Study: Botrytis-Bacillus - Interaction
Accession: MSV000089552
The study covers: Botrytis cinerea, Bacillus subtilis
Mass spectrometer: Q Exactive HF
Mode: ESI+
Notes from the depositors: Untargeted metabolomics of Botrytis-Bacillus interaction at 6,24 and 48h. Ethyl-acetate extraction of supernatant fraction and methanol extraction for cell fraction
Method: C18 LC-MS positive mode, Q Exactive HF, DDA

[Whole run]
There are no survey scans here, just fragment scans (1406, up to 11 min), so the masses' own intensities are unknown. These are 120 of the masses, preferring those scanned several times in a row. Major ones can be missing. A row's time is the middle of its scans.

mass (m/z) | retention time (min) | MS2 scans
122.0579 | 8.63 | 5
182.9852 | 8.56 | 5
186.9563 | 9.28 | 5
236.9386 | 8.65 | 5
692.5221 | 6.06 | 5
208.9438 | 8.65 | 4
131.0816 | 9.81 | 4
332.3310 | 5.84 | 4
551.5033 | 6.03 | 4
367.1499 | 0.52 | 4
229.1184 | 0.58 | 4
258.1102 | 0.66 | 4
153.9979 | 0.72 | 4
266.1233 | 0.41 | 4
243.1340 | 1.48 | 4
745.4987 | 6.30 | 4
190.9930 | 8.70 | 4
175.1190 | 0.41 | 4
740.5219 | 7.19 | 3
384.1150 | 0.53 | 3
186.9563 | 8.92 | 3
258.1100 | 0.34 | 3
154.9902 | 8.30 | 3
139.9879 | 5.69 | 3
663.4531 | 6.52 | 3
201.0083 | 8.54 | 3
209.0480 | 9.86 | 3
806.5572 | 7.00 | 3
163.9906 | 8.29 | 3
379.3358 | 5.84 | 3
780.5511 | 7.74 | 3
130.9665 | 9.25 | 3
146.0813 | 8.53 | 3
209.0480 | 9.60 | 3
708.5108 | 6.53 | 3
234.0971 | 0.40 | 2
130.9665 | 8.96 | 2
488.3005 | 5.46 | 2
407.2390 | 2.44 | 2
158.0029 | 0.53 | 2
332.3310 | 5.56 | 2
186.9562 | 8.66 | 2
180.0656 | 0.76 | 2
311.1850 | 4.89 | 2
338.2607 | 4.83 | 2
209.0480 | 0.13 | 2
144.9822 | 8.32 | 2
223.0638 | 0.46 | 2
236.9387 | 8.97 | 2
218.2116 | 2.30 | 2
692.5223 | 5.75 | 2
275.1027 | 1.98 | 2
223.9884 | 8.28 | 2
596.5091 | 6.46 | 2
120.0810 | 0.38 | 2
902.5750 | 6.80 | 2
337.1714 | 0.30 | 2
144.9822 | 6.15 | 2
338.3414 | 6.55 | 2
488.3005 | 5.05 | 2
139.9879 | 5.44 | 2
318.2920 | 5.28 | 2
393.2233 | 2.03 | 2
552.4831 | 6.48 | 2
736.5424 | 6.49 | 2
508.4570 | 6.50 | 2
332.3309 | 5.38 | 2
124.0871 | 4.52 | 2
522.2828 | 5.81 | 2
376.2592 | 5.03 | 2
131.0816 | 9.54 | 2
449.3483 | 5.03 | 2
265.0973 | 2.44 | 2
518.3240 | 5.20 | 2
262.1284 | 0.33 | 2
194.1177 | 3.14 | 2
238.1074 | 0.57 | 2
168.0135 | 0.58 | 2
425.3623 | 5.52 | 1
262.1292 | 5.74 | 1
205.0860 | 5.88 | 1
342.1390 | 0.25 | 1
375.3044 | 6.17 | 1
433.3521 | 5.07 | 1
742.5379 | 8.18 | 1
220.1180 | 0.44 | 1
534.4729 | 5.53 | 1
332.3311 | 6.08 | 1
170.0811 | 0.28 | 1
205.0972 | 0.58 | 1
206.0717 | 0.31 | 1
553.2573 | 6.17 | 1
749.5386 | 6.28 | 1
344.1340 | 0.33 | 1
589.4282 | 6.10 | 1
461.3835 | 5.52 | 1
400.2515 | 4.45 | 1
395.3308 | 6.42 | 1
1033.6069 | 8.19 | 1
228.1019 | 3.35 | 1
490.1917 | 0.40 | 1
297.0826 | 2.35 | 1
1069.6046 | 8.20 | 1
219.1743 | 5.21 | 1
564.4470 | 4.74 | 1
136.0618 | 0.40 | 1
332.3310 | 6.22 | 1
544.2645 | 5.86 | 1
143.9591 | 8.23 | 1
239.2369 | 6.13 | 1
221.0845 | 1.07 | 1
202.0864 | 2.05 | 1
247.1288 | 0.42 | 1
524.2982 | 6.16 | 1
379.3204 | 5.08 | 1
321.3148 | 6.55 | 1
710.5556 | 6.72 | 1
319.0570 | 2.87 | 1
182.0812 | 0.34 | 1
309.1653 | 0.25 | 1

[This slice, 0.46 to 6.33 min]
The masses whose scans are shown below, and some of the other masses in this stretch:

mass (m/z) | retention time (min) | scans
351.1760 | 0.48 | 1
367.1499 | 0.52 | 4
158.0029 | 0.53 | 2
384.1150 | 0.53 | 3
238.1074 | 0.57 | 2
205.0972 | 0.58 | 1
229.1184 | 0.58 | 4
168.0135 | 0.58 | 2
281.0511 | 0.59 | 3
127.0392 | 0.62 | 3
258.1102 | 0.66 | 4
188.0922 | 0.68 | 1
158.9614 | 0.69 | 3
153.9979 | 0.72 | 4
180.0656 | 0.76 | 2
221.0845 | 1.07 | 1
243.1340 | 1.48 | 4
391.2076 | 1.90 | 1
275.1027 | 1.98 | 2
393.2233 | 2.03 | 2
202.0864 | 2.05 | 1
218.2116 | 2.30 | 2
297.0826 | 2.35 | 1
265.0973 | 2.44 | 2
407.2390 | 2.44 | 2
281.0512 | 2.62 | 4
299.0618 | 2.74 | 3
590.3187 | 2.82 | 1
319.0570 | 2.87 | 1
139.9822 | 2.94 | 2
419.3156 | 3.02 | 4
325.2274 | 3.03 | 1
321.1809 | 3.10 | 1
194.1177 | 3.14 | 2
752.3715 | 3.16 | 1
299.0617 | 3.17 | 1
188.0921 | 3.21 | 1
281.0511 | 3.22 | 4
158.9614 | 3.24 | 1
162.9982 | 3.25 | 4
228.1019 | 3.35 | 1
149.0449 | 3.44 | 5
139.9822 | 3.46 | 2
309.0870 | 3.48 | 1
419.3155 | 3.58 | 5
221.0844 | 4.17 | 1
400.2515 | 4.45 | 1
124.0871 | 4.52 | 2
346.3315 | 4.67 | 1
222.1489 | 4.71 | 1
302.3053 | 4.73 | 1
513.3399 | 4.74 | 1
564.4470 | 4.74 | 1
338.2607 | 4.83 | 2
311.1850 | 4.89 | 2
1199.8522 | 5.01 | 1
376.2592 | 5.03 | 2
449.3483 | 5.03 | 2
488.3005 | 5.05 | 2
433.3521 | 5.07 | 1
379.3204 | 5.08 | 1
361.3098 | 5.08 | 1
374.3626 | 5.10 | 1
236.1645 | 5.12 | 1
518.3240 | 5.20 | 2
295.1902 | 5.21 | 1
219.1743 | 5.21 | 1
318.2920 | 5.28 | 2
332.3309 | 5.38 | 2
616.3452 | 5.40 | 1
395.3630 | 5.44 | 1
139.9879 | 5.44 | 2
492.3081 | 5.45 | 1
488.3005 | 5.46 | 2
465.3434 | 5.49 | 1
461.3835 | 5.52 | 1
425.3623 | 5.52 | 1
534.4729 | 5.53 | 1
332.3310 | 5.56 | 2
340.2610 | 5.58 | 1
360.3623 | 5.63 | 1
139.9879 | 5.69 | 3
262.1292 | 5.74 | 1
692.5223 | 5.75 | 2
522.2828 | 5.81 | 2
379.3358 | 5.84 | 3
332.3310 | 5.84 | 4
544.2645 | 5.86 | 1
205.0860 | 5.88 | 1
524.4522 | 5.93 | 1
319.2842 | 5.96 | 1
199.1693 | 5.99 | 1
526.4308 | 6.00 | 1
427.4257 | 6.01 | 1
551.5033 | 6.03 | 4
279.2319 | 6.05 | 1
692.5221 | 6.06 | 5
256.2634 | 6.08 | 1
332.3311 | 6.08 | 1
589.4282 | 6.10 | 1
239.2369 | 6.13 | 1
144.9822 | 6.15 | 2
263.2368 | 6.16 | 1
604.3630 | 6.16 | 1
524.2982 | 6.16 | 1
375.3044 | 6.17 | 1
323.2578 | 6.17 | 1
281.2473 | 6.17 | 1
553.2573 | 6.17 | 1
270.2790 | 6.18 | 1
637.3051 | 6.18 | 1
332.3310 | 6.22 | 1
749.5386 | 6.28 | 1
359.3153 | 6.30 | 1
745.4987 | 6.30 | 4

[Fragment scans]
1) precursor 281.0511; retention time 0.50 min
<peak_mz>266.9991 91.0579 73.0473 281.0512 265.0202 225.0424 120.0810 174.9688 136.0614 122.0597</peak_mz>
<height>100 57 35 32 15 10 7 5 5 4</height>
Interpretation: Likely siloxane background ion.

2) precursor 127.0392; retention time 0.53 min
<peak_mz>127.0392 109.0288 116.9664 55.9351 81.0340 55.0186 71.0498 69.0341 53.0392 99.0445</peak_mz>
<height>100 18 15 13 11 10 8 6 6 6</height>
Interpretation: Mass differences fit H2O to 109.0288, CO to 99.0445, CH2O2 to 81.0340, C2H2O3 to 53.0392. Fragments with one fitting formula: 109.0288 C6H5O2+, 99.0445 C5H7O2+, 81.0340 C5H5O+, 71.0498 C4H7O+, 69.0341 C4H5O+.

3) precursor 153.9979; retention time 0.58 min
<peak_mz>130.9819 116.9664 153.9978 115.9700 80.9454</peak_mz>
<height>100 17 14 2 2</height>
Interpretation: Likely inorganic or metal-containing ion.

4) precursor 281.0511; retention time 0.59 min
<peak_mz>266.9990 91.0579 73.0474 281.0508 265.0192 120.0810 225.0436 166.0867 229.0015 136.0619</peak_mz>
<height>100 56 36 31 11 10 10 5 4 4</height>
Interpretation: Likely siloxane background ion.

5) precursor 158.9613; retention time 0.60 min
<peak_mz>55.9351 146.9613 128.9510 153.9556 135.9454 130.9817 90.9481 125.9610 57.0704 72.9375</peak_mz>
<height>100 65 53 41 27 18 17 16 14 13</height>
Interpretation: Likely salt cluster ion.

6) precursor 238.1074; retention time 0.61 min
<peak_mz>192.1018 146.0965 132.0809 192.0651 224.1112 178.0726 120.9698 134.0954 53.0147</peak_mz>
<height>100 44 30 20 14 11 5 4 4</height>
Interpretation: [M+H]+ of C12H15NO4; a weak lead is 1-carboxyethylphenylalanine, CC(NC(Cc1ccccc1)C(=O)O)C(=O)O or something close to it. Likely class: Carboxylic acids and derivatives.
Structure candidates for C12H15NO4 [M+H]+, most likely first: 28% 1-carboxyethylphenylalanine, CC(NC(Cc1ccccc1)C(=O)O)C(=O)O; 72% something else
Assigned peaks: 132.0809 C9H10N+; 146.0965 C10H12N+; 192.0651 C10H10NO3+; 192.1018 C11H14NO2+

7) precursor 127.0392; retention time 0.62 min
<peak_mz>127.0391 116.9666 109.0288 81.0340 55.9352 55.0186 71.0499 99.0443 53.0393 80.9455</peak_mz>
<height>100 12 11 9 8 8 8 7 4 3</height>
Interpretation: Mass differences fit H2O to 109.0288, CO to 99.0443, CH2O2 to 81.0340, C2H2O3 to 53.0393. Fragments with one fitting formula: 109.0288 C6H5O2+, 99.0443 C5H7O2+, 81.0340 C5H5O+.

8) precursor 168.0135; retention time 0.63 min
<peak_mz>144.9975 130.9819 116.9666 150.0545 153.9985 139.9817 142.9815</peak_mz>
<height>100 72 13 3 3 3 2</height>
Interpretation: Likely inorganic or metal-containing ion. This scan alone may not settle the call.

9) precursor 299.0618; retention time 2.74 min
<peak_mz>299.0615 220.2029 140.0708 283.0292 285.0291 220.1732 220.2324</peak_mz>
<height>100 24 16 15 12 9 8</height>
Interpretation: Ion formula probably C12H16N2O3PS+. This scan alone may not settle the call.

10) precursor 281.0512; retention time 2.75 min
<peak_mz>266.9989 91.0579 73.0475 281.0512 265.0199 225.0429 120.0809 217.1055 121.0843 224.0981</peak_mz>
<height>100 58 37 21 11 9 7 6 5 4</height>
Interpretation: Likely siloxane background ion.

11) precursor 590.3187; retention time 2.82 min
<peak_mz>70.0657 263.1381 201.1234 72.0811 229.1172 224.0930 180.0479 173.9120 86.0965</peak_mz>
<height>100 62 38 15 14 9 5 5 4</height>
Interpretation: [M+H]+ of C29H43N5O8; a weak lead is CC(C)CC(N)C(=O)NC(C(=O)NC(Cc1ccccc1)C(=O)N1CCCC1C(=O)NC(CC(=O)O)C(=O)O)C(C)C or something close to it.
Assigned peaks: 70.0657 C4H8N+; 72.0811 C4H10N+; 201.1234 C9H17N2O3+; 229.1172 C8H15N5O3+•; 263.1381 C12H17N5O2+•

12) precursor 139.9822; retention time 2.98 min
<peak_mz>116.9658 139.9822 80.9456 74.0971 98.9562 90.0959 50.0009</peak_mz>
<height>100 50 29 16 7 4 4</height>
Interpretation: Likely inorganic or metal-containing ion.

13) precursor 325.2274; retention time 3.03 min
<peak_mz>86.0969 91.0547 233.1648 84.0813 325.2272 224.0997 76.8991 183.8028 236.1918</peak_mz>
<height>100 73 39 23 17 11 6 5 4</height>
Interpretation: Composition C21H29N2O+; not identified further.
Assigned peaks: 84.0813 C5H10N+; 86.0969 C5H12N+; 91.0547 C7H7+; 233.1648 C14H21N2O+; 325.2272 C21H29N2O+ precursor

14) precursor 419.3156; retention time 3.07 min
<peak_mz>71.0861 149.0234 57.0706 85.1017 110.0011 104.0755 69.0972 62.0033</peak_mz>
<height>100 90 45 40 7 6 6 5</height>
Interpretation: Ion C26H43O4+, likely [M+H]+ of C26H42O4; structure open. Likely class: Benzene and substituted derivatives.
Assigned peaks: 57.0706 C4H9+; 71.0861 C5H11+; 85.1017 C6H13+; 149.0234 C8H5O3+

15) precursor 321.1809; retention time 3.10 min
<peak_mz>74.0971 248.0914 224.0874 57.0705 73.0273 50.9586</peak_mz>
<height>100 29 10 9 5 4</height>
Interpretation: Ion C17H25N2O4+, likely [M+H]+ of C17H24N2O4; structure open.
Assigned peaks: 57.0705 C4H9+; 74.0971 C4H12N+

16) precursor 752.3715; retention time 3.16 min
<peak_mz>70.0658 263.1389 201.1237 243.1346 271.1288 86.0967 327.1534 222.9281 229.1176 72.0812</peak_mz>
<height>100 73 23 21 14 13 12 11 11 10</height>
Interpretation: Fragments with one fitting formula: 86.0967 C5H12N+, 72.0812 C4H10N+, 70.0658 C4H8N+.

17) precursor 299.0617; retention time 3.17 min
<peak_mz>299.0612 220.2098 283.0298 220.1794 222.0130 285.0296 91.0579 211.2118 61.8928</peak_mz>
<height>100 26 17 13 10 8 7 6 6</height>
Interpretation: Ion formula probably C12H16N2O3PS+. This scan alone may not settle the call.

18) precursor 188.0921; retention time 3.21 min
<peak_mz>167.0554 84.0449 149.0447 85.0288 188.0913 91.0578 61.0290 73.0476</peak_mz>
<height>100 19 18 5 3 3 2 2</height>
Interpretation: Likely siloxane background ion.

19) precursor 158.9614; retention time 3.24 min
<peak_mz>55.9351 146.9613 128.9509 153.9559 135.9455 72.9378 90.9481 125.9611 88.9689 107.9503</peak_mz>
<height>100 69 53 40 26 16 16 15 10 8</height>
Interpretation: Likely salt cluster ion.

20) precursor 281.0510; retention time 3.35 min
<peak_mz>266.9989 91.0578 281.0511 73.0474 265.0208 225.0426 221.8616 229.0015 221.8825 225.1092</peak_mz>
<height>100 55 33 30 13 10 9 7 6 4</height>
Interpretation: Likely siloxane background ion.

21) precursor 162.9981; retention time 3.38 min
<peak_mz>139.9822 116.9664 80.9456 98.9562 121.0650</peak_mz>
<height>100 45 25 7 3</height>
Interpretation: Likely inorganic or metal-containing ion.

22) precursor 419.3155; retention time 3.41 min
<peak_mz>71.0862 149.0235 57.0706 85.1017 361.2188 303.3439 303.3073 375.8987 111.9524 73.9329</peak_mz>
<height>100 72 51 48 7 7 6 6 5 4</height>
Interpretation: Ion C26H43O4+, likely [M+H]+ of C26H42O4; structure open. Likely class: Benzene and substituted derivatives.
Assigned peaks: 57.0706 C4H9+; 71.0862 C5H11+; 85.1017 C6H13+; 149.0235 C8H5O3+

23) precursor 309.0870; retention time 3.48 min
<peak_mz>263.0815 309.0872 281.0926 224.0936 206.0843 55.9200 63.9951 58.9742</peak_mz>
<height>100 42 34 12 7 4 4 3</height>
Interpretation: Likely Flazin, O=C(O)c1cc2c([nH]c3ccccc32)c(-c2ccc(CO)o2)n1 (C17H12N2O4, [M+H]+).
Structure candidates for C17H12N2O4 [M+H]+, most likely first: 76% Flazin, O=C(O)c1cc2c([nH]c3ccccc32)c(-c2ccc(CO)o2)n1; 24% something else
Assigned peaks: 263.0815 C16H11N2O2+; 281.0926 C16H13N2O3+; 309.0872 C17H13N2O4+ precursor

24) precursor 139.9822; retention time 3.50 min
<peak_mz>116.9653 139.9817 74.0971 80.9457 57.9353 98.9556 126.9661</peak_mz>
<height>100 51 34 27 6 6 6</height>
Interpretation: Likely inorganic or metal-containing ion.

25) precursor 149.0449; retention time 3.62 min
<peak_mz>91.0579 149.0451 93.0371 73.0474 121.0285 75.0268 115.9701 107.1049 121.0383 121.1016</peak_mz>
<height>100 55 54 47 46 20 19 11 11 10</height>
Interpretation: Ion formula probably C5H9O5+. This scan alone may not settle the call. Much of the strong signal is not assigned to this ion.

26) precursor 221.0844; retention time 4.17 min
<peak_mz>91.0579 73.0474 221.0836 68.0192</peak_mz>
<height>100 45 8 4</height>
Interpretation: Likely metal adduct ion. This scan alone may not settle the call.

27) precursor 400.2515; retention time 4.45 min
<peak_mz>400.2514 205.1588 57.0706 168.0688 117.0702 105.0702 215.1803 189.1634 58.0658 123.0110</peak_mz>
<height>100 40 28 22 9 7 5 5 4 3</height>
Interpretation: Ion formula probably C21H38NO4S+.
Structure candidates for C21H37NO4S [M+H]+, most likely first: 50% CCCCCCCc1ccc(C(O)CC[N+](C)(C)CCCS(=O)(=O)[O-])cc1; 5% CCCC(CCC)c1cccc(C(CCO)[N+](C)(C)CCCS(=O)(=O)[O-])c1; 45% something else
Assigned peaks: 57.0706 C4H9+; 58.0658 C3H8N+; 105.0702 C8H9+; 117.0702 C9H9+; 123.0110 C3H7O3S+; 168.0688 C5H14NO3S+; 189.1634 C14H21+; 205.1588 C14H21O+; 215.1803 C16H23+; 400.2514 C21H38NO4S+ precursor

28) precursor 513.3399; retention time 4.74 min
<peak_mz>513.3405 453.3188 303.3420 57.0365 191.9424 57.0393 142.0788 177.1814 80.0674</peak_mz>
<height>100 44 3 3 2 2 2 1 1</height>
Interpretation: Ion C26H50NaO8+, likely [M+Na]+ of C26H50O8; structure open.
Structure candidates for C26H50O8 [M+Na]+, most likely first: 36% Tetrasclerol C, CCCCCCCCCC(O)C(O)CCC(O)C(O)CCCC(CCCCC(=O)O)OC(C)=O; 64% something else
Assigned peaks: 453.3188 C24H46NaO6+; 513.3405 C26H50NaO8+ precursor

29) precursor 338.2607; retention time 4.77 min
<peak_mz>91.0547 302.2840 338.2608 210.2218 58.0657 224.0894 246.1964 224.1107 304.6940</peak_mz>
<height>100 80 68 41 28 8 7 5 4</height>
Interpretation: Composition C21H37ClN+; not identified further. Likely class: Benzene and substituted derivatives.
Assigned peaks: 58.0657 C3H8N+; 91.0547 C7H7+; 210.2218 C14H28N+; 338.2608 C21H37ClN+ precursor

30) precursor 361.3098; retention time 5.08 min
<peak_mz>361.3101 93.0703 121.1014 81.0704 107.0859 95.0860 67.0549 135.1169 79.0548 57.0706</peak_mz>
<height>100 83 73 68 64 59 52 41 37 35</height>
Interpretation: Composition C24H41O2+; not identified further. Likely class: Fatty Acyls.
Assigned peaks: 57.0706 C4H9+; 67.0549 C5H7+; 79.0548 C6H7+; 81.0704 C6H9+; 93.0703 C7H9+; 95.0860 C7H11+; 107.0859 C8H11+; 121.1014 C9H13+; 135.1169 C10H15+; 361.3101 C24H41O2+ precursor

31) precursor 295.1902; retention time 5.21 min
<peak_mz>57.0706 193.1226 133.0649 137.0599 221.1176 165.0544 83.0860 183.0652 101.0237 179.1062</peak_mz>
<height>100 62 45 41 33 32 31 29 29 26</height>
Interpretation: Composition C17H27O4+; not identified further.
Structure candidates for C17H26O4 [M+H]+, most likely first: 14% CC(C)(C)C1=CC(O)(CCC(=O)O)C=C(C(C)(C)C)C1=O; 86% something else
Assigned peaks: 57.0706 C4H9+; 83.0860 C6H11+; 101.0237 C4H5O3+; 133.0649 C9H9O+; 137.0599 C8H9O2+; 165.0544 C9H9O3+; 179.1062 C11H15O2+; 183.0652 C9H11O4+; 193.1226 C12H17O2+; 221.1176 C13H17O3+

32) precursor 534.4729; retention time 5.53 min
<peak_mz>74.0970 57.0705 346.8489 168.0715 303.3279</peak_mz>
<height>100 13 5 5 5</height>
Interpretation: Fragments with one fitting formula: 74.0970 C4H12N+. Tentative formulas, best first: C30H64NO6+, score 0.51.

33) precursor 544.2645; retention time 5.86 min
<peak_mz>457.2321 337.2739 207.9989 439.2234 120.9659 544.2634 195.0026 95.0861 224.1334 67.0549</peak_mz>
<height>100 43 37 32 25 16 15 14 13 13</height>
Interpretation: Composition C24H44NNaO9P+; not identified further. Likely class: Glycerophospholipids.
Assigned peaks: 67.0549 C5H7+; 95.0861 C7H11+; 195.0026 C3H9NaO6P+; 207.9989 C3H8NNaO6P+; 337.2739 C21H37O3+; 439.2234 C21H37NaO6P+; 544.2634 C24H44NNaO9P+ precursor

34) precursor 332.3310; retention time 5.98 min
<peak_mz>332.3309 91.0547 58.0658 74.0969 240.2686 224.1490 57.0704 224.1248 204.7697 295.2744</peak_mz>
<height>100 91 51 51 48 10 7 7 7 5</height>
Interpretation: Benzyl-dimethyl-tetradecylammonium, CCCCCCCCCCCCCC[N+](C)(C)Cc1ccccc1 or a close isomer (C23H42N, [M]+). Likely class: Benzene and substituted derivatives.
Assigned peaks: 57.0704 C4H9+; 58.0658 C3H8N+; 74.0969 C4H12N+; 91.0547 C7H7+; 240.2686 C16H34N+; 332.3309 C23H42N+ precursor

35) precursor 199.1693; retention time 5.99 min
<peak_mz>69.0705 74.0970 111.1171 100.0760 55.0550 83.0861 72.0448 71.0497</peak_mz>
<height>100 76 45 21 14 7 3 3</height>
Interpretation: Ion C12H23O2+, likely [M+H]+ of C12H22O2; structure open.
Assigned peaks: 55.0550 C4H7+; 69.0705 C5H9+; 83.0861 C6H11+; 111.1171 C8H15+

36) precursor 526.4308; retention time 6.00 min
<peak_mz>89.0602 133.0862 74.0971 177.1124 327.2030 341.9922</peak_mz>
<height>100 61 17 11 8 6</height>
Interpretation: Ion C27H60NO8+, likely [M+NH4]+ of C27H56O8; structure open.
Structure candidates for C27H56O8 [M+NH4]+, most likely first: 19% CCCCCCCCCCCCCOCCOCCOCCOCCOCCOCCOCCO; 10% CCCCCCCCCCCC(C)OCCOCCOCCOCCOCCOCCOCCO (in silico); 71% something else
Assigned peaks: 327.2030 C14H31O8+

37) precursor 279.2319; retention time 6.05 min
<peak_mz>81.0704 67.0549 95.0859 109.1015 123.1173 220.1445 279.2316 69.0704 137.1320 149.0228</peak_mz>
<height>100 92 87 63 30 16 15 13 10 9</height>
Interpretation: Composition C18H31O2+; not identified further.
Assigned peaks: 67.0549 C5H7+; 69.0704 C5H9+; 81.0704 C6H9+; 95.0859 C7H11+; 109.1015 C8H13+; 123.1173 C9H15+; 137.1320 C10H17+; 279.2316 C18H31O2+ precursor

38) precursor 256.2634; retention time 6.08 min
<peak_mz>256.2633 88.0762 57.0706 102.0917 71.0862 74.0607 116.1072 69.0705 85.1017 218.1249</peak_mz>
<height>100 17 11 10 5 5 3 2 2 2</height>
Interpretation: [M+H]+ of Palmitamide (C16H33NO); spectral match. CCCCCCCCCCCCCCCC(N)=O Lipid shorthand: FA 16:0 amide. Branching and double-bond position are not determined by this spectrum. Compound class: Lipids and lipid-like molecules > Fatty Acyls.
Assigned peaks: 57.0706 C4H9+; 69.0705 C5H9+; 71.0862 C5H11+; 74.0607 C3H8NO+; 85.1017 C6H13+; 88.0762 C4H10NO+; 102.0917 C5H12NO+; 116.1072 C6H14NO+; 256.2633 C16H34NO+ precursor

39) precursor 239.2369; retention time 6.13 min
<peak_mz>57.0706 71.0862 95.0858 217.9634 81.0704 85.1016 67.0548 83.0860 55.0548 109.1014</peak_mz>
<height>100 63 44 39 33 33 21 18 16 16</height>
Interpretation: Composition C16H31O+; not identified further.
Assigned peaks: 55.0548 C4H7+; 57.0706 C4H9+; 67.0548 C5H7+; 71.0862 C5H11+; 81.0704 C6H9+; 83.0860 C6H11+; 85.1016 C6H13+; 95.0858 C7H11+; 109.1014 C8H13+

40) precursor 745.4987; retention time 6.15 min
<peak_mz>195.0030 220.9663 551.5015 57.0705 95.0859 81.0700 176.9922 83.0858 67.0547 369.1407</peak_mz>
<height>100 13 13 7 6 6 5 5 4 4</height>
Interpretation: Ion C38H75NaO10P+, likely [M+Na]+ of C38H75O10P; structure open. Likely class: Glycerophospholipids.
Assigned peaks: 57.0705 C4H9+; 67.0547 C5H7+; 81.0700 C6H9+; 83.0858 C6H11+; 95.0859 C7H11+; 176.9922 C3H7NaO5P+; 195.0030 C3H9NaO6P+; 551.5015 C33H68NaO4+

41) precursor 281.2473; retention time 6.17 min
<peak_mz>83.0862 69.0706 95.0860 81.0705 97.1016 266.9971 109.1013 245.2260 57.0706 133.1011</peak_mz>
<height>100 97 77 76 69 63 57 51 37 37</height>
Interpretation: Composition C18H33O2+; not identified further. Likely class: Fatty Acyls.
Assigned peaks: 57.0706 C4H9+; 69.0706 C5H9+; 81.0705 C6H9+; 83.0862 C6H11+; 95.0860 C7H11+; 97.1016 C7H13+; 109.1013 C8H13+; 133.1011 C10H13+

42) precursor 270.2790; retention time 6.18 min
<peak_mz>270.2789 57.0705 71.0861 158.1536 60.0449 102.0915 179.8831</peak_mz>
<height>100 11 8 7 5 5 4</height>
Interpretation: Ion C17H36NO+, likely [M+H]+ of C17H35NO; structure open.
Assigned peaks: 57.0705 C4H9+; 60.0449 C2H6NO+; 71.0861 C5H11+; 102.0915 C5H12NO+; 158.1536 C9H20NO+; 270.2789 C17H36NO+ precursor

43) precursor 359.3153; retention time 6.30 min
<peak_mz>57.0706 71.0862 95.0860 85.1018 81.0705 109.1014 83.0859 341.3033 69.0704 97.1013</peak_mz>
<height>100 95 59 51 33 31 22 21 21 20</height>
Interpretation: Lipid MG 18:0 (C21H42O4, [M+H]+), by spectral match. Branching and the place of the chain on the backbone are not determined.
Assigned peaks: 57.0706 C4H9+; 69.0704 C5H9+; 71.0862 C5H11+; 81.0705 C6H9+; 83.0859 C6H11+; 85.1018 C6H13+; 95.0860 C7H11+; 97.1013 C7H13+; 109.1014 C8H13+

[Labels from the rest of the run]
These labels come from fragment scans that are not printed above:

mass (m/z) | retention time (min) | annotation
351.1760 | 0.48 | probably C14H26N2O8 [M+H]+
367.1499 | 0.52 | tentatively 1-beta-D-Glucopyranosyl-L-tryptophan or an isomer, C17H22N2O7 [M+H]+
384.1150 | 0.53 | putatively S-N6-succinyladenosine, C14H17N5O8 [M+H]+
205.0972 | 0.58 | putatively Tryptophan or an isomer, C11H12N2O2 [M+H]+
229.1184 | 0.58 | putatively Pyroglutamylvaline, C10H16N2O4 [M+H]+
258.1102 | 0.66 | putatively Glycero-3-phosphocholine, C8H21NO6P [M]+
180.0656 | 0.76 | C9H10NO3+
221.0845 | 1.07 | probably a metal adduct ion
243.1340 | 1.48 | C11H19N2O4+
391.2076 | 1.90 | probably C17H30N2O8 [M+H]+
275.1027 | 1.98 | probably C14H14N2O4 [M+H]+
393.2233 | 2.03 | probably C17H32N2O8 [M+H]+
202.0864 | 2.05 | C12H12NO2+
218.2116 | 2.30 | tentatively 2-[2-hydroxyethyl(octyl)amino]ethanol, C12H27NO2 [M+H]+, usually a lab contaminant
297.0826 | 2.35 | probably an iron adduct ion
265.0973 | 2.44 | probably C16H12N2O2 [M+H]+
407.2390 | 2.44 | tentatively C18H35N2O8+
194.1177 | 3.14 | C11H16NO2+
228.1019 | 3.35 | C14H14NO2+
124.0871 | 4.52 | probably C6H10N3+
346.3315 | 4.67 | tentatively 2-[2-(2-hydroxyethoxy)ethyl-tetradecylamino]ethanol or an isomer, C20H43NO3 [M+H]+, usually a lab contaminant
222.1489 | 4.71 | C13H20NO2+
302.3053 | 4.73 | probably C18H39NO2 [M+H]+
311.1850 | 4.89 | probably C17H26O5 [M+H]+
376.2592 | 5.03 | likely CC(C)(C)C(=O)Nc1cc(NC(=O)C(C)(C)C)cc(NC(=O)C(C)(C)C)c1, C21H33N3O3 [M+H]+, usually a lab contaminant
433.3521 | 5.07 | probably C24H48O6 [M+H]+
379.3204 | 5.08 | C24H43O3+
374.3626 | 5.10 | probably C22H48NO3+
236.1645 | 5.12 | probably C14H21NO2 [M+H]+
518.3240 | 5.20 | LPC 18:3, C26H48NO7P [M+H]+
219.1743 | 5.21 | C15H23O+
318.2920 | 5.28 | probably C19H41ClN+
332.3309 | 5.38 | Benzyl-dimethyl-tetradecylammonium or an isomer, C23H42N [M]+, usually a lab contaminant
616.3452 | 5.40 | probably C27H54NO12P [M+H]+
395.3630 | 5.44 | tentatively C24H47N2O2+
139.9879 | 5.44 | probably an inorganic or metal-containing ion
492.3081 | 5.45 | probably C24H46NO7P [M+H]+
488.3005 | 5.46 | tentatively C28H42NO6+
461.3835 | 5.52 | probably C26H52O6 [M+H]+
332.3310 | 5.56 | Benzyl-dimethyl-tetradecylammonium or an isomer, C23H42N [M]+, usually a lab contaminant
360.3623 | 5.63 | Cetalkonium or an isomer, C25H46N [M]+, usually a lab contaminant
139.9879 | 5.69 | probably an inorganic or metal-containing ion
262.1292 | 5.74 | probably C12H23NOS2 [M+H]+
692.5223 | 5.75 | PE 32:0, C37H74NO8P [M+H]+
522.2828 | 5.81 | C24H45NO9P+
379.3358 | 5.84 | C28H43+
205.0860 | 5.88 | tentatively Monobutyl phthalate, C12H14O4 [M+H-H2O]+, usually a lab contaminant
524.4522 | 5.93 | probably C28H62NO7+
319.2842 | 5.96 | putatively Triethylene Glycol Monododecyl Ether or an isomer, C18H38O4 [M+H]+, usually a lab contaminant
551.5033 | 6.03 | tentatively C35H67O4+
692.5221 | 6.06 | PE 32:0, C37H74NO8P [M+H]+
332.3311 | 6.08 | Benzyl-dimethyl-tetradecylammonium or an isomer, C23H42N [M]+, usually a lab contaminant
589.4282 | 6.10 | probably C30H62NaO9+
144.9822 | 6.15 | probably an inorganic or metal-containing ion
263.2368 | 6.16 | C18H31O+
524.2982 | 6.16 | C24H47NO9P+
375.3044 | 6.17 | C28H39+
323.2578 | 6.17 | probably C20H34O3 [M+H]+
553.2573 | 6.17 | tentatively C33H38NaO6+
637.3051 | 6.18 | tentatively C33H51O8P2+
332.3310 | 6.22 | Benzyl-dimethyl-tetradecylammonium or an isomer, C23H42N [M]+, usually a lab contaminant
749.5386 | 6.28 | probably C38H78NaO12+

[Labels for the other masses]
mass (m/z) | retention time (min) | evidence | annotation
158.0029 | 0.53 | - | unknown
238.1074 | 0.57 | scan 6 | tentatively 1-carboxyethylphenylalanine or an isomer, C12H15NO4 [M+H]+
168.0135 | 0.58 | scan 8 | probably an inorganic or metal-containing ion
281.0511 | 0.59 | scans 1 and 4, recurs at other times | probably a siloxane background ion (perhaps background, or a peak's tail)
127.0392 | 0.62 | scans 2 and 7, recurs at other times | unknown (perhaps background, or a peak's tail)
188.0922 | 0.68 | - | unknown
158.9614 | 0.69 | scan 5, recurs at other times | probably a salt cluster ion (perhaps background, or a peak's tail)
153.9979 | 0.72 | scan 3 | probably an inorganic or metal-containing ion
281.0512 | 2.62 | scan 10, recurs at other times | probably a siloxane background ion (perhaps background, or a peak's tail)
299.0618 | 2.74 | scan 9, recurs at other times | tentatively C12H16N2O3PS+ (perhaps background, or a peak's tail)
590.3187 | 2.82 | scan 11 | tentatively CC(C)CC(N)C(=O)NC(C(=O)NC(Cc1ccccc1)C(=O)N1CCCC1C(=O)NC(CC(=O)O)C(=O)O)C(C)C or an isomer, C29H43N5O8 [M+H]+
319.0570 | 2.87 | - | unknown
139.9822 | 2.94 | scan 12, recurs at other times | probably an inorganic or metal-containing ion (perhaps background, or a peak's tail)
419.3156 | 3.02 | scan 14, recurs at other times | probably C26H42O4 [M+H]+ (perhaps background, or a peak's tail)
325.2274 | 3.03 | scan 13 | C21H29N2O+
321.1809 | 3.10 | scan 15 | probably C17H24N2O4 [M+H]+
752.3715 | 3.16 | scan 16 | unknown
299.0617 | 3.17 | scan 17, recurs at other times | tentatively C12H16N2O3PS+ (perhaps background, or a peak's tail)
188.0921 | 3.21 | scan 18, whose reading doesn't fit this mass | unknown
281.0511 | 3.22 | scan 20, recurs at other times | probably a siloxane background ion (perhaps background, or a peak's tail)
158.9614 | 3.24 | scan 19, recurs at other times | probably a salt cluster ion (perhaps background, or a peak's tail)
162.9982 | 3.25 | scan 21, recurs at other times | probably an inorganic or metal-containing ion (perhaps background, or a peak's tail)
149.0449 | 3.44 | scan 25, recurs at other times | tentatively C5H9O5+ (the spectrum may be mixed) (perhaps background, or a peak's tail)
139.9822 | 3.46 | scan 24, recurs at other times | probably an inorganic or metal-containing ion (perhaps background, or a peak's tail)
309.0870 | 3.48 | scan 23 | likely Flazin, C17H12N2O4 [M+H]+
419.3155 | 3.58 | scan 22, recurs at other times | probably C26H42O4 [M+H]+ (perhaps background, or a peak's tail)
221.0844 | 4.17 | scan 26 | probably a metal adduct ion
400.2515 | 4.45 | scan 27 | tentatively C21H38NO4S+
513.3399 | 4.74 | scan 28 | probably C26H50O8 [M+Na]+
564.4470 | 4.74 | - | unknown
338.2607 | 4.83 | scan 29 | C21H37ClN+
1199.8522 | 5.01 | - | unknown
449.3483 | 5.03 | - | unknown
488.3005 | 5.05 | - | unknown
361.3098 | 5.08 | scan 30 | C24H41O2+
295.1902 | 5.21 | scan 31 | C17H27O4+
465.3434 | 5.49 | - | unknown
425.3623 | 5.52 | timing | probably [M+H-2H2O]+ of the molecule that gives 461.3835 (C26H52O6)
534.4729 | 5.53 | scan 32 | unknown
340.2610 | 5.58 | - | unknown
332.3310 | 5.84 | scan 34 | Benzyl-dimethyl-tetradecylammonium or an isomer, C23H42N [M]+, usually a lab contaminant
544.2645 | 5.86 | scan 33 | C24H44NNaO9P+
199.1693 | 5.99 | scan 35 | probably C12H22O2 [M+H]+
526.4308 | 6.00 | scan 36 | probably C27H56O8 [M+NH4]+
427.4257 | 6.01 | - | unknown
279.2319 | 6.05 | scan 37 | C18H31O2+
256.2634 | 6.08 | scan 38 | putatively Palmitamide or an isomer, C16H33NO [M+H]+, usually a lab contaminant
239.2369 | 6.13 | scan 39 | C16H31O+
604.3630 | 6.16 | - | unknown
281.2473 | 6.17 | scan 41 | C18H33O2+
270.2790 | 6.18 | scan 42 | probably C17H35NO [M+H]+
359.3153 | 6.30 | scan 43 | putatively MG 18:0, C21H42O4 [M+H]+
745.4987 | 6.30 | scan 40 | probably C38H75O10P [M+Na]+

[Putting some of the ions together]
- At 5.52 min, 2 masses probably come from one molecule, C26H52O6: 461.3835 [M+H]+ and 425.3623 [M+H-2H2O]+.